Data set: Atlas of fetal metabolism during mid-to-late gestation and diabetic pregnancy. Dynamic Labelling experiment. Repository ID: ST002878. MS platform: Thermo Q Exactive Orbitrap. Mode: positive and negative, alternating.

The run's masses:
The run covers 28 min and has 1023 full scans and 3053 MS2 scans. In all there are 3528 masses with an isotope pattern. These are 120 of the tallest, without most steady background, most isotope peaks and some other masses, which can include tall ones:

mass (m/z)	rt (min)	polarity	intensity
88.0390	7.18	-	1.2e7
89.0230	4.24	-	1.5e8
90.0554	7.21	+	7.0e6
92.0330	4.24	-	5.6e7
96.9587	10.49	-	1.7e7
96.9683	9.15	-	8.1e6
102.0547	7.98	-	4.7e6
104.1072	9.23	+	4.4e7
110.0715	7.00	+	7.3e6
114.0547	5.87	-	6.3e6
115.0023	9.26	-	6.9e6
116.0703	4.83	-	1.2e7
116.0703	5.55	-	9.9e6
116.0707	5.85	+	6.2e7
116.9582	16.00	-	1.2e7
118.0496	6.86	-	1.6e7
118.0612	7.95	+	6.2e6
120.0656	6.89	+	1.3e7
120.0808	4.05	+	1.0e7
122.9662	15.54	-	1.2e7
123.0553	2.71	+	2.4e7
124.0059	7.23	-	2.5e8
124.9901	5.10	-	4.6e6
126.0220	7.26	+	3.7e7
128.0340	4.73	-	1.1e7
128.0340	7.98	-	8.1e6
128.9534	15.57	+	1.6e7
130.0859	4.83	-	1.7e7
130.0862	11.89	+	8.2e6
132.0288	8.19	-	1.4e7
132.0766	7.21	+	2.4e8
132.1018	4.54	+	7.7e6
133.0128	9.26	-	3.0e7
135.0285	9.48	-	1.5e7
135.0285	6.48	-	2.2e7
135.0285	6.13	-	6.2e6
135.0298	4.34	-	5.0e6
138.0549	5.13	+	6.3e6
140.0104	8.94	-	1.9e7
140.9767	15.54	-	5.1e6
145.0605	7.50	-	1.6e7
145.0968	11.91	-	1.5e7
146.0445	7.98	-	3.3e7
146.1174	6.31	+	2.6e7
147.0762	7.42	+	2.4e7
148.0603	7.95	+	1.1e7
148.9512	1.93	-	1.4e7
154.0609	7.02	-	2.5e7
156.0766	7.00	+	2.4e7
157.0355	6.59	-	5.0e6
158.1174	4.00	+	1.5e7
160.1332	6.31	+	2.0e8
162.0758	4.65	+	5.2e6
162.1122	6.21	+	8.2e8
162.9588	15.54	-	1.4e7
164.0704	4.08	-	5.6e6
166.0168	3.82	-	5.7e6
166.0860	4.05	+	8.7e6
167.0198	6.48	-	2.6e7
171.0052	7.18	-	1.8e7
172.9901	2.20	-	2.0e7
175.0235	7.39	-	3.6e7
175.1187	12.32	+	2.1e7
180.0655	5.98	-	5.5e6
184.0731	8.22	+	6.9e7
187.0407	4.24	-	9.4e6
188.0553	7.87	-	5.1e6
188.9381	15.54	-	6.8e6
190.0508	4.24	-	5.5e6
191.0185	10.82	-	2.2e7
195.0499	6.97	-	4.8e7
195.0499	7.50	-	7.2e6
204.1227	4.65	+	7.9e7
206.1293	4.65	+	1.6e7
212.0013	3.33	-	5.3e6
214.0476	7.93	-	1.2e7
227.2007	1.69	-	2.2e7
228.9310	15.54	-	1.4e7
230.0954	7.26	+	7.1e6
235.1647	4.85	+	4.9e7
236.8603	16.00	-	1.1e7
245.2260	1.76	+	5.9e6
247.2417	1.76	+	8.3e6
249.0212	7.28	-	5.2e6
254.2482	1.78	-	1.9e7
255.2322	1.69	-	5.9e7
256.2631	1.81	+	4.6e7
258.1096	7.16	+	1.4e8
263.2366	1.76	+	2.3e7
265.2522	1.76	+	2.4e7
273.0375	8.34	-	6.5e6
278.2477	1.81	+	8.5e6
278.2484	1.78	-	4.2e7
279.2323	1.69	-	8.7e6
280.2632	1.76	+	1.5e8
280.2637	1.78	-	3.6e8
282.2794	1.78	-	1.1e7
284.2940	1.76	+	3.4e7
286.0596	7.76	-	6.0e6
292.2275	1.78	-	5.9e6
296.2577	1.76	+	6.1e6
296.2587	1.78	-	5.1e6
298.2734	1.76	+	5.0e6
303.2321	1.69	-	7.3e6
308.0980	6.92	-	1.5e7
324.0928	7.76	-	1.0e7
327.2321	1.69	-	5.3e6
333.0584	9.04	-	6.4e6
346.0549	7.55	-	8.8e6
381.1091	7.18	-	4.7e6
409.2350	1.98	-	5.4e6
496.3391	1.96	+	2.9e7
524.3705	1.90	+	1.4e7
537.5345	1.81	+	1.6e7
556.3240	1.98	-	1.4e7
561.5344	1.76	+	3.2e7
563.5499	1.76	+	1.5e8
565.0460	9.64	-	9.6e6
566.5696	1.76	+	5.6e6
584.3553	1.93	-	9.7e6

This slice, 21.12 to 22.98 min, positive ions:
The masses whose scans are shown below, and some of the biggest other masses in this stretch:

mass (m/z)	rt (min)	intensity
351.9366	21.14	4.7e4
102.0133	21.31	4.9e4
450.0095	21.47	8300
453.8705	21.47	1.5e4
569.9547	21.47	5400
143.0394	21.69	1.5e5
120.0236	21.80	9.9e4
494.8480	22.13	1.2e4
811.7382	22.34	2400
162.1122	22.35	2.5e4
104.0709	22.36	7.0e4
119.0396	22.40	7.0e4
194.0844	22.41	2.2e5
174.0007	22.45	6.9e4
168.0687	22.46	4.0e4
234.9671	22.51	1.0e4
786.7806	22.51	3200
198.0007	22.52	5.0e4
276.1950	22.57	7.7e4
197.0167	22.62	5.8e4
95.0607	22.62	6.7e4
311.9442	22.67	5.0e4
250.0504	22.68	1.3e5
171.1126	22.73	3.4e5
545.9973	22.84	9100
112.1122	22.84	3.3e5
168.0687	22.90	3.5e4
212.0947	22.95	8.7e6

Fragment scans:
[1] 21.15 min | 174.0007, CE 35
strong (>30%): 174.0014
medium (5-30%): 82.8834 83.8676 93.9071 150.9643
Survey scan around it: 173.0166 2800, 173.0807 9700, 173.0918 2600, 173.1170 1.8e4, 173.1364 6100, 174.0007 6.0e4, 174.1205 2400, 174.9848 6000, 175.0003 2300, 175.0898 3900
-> Likely inorganic or metal-containing ion. Confidence 0.65.

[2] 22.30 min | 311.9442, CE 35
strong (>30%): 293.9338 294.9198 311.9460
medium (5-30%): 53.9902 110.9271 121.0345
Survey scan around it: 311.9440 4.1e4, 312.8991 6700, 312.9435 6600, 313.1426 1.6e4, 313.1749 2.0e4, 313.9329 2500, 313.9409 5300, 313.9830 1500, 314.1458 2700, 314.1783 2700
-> Likely inorganic or metal-containing ion. Confidence 0.65.

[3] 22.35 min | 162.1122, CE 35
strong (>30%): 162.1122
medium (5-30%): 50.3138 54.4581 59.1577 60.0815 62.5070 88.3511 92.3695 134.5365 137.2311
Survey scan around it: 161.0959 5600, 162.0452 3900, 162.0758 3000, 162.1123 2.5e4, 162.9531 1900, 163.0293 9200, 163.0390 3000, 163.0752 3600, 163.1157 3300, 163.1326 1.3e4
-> Composition C7H16NO3+; not identified further. A better scan would help confirm this.

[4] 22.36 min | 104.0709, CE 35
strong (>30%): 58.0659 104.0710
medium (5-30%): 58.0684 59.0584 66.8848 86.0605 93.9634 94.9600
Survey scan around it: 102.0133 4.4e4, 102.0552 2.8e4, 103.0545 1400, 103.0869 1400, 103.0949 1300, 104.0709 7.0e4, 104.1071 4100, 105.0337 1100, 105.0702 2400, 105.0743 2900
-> Ion C4H10NO2+, likely [M+H]+ of C4H9NO2; structure open. Confidence 0.70.
Peaks:
  m/z 58.0659 C3H8N+ loss of CH2O2
  m/z 86.0605 C4H8NO+ loss of H2O
  m/z 104.0710 C4H10NO2+ precursor
Ranked candidates for C4H9NO2 [M+H]+:
  N-Ethylglycine, CCNCC(=O)O 0.17
  none of these 0.83

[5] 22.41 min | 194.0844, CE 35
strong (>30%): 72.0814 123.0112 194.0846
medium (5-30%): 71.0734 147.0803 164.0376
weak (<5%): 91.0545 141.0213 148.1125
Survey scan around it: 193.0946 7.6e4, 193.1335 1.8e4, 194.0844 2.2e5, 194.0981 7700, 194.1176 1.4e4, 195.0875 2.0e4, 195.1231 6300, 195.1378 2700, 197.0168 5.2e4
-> Ion formula probably C7H16NO3S+. Confidence 0.77.
Peaks:
  m/z 72.0814 C4H10N+
  m/z 123.0112 C3H7O3S+ loss of C4H9N
  m/z 164.0376 C5H10NO3S+ loss of C2H6
  m/z 194.0846 C7H16NO3S+ precursor

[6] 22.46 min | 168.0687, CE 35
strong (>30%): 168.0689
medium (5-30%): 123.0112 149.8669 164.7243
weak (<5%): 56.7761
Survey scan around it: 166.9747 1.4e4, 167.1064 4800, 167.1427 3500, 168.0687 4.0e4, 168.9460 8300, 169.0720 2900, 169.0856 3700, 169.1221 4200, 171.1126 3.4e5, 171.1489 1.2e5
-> Composition C5H14NO3S+; not identified further. Possibly formed in the source. Confidence 0.93.
Peaks:
  m/z 123.0112 C3H7O3S+ loss of C2H7N
  m/z 168.0689 C5H14NO3S+ precursor

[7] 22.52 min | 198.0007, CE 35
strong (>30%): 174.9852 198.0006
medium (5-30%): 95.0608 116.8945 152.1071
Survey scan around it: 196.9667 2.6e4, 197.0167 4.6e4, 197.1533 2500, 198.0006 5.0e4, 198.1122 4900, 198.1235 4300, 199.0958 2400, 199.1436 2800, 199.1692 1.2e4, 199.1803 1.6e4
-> Likely inorganic or metal-containing ion. A better scan would help confirm this. Confidence 0.78.

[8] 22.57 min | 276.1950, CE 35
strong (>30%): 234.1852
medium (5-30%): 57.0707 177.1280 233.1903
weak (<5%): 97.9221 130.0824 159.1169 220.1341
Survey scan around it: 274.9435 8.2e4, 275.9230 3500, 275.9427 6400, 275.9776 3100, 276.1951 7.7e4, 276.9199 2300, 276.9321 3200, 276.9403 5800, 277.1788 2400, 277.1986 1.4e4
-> Composition C17H26NO2+; not identified further. Confidence 0.99.
Peaks:
  m/z 57.0707 C4H9+
  m/z 177.1280 C12H17O+ loss of C5H9NO
  m/z 220.1341 C13H18NO2+ loss of C4H8
  m/z 233.1903 C16H25O+ loss of HNCO
  m/z 234.1852 C15H24NO+ loss of C2H2O

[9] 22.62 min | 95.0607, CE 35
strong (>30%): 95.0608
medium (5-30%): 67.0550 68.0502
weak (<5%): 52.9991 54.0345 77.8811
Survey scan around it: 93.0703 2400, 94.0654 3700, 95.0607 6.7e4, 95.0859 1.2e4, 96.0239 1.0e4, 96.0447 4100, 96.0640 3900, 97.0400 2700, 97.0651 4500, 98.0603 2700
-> Ion C5H7N2+, likely [M+H]+ of C5H6N2; structure open. Confidence 0.75.
Peaks:
  m/z 54.0345 C3H4N+ loss of C2H3N
  m/z 68.0502 C4H6N+ loss of HCN
  m/z 95.0608 C5H7N2+ precursor
Ranked candidates for C5H6N2 [M+H]+:
  2-methylpyrazine, Cc1cnccn1 0.18
  1-Vinylimidazole, C=Cn1ccnc1 0.07
  none of these 0.75

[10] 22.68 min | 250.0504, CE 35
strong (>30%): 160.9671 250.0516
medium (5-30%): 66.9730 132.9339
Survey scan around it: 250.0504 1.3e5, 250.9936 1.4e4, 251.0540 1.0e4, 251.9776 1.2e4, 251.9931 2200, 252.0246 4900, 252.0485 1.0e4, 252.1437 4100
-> Composition C7H17KNO4S+; not identified further. This ion alone may not settle the call. Confidence 0.98.
Peaks:
  m/z 160.9671 C3H6KO3S+ loss of C4H11NO
  m/z 250.0516 C7H17KNO4S+ precursor

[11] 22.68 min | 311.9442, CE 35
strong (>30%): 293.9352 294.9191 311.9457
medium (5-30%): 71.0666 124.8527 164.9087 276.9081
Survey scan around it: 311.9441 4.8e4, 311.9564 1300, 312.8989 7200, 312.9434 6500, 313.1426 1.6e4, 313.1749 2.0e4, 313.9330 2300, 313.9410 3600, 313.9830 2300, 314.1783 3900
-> Likely inorganic or metal-containing ion. Confidence 0.80.

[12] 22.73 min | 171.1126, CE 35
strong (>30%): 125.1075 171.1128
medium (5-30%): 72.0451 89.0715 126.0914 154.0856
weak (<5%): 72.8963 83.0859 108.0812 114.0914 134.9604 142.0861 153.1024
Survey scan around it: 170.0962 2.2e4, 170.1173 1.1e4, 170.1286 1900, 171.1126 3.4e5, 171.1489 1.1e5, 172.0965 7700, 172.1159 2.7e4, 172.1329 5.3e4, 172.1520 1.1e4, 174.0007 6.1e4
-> Composition C8H15N2O2+; not identified further. Confidence 0.99.
Peaks:
  m/z 72.0451 C3H6NO+ loss of C5H9NO
  m/z 83.0859 C6H11+ loss of C2H4N2O2
  m/z 89.0715 C3H9N2O+ loss of C5H6O
  m/z 114.0914 C6H12NO+ loss of C2H3NO
  m/z 125.1075 C7H13N2+ loss of CH2O2
  m/z 126.0914 C7H12NO+ loss of CH3NO
  m/z 142.0861 C7H12NO2+ loss of CH3N
  m/z 153.1024 C8H13N2O+ loss of H2O
  m/z 154.0856 C8H12NO2+ loss of NH3
  m/z 171.1128 C8H15N2O2+ precursor

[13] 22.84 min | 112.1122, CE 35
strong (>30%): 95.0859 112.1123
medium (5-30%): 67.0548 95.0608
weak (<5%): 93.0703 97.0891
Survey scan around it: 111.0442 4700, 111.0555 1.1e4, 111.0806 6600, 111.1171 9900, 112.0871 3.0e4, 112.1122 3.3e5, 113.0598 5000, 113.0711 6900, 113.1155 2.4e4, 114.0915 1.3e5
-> Composition C7H14N+; not identified further. Confidence 1.00.
Peaks:
  m/z 67.0548 C5H7+ loss of C2H7N
  m/z 95.0859 C7H11+ loss of NH3
  m/z 112.1123 C7H14N+ precursor

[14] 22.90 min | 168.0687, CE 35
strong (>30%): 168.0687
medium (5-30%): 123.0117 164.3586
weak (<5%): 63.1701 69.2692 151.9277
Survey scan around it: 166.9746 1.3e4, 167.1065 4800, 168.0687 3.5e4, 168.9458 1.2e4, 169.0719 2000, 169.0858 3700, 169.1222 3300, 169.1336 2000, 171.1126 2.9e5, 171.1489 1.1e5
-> Composition C5H14NO3S+; not identified further. Possibly formed in the source.

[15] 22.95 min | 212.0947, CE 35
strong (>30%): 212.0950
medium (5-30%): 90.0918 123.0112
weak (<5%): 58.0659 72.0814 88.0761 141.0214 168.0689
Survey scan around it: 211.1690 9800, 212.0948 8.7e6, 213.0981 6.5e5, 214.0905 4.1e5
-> Composition C7H18NO4S+; not identified further. Confidence 1.00.
Peaks:
  m/z 58.0659 C3H8N+
  m/z 72.0814 C4H10N+
  m/z 88.0761 C4H10NO+
  m/z 90.0918 C4H12NO+
  m/z 123.0112 C3H7O3S+ loss of C4H11NO
  m/z 141.0214 C3H9O4S+ loss of C4H9N
  m/z 168.0689 C5H14NO3S+ loss of C2H4O
  m/z 212.0950 C7H18NO4S+ precursor

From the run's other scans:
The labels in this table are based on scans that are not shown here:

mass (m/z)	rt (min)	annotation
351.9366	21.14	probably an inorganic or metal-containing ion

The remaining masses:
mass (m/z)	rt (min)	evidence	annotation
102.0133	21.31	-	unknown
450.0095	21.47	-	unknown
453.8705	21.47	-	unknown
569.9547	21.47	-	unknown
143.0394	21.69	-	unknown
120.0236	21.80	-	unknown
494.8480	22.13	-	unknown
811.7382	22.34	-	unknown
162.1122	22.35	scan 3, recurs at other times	probably C7H16NO3+ (perhaps background, or a peak's tail)
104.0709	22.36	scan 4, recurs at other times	probably C4H9NO2 [M+H]+ (perhaps background, or a peak's tail)
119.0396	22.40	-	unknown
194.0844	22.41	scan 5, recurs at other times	tentatively C7H16NO3S+ (perhaps background, or a peak's tail)
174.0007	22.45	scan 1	probably an inorganic or metal-containing ion
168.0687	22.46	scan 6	probably C5H14NO3S+
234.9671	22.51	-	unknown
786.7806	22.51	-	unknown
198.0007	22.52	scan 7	probably an inorganic or metal-containing ion
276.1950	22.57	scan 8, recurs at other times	C17H26NO2+ (perhaps background, or a peak's tail)
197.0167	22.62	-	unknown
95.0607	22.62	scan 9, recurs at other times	probably C5H6N2 [M+H]+ (perhaps background, or a peak's tail)
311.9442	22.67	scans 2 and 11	probably an inorganic or metal-containing ion
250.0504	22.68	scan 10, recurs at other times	probably C7H17KNO4S+ (perhaps background, or a peak's tail)
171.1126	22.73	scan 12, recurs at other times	C8H15N2O2+ (perhaps background, or a peak's tail)
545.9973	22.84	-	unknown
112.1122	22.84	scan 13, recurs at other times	C7H14N+ (perhaps background, or a peak's tail)
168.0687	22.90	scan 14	probably C5H14NO3S+
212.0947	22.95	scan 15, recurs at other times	C7H18NO4S+ (perhaps background, or a peak's tail)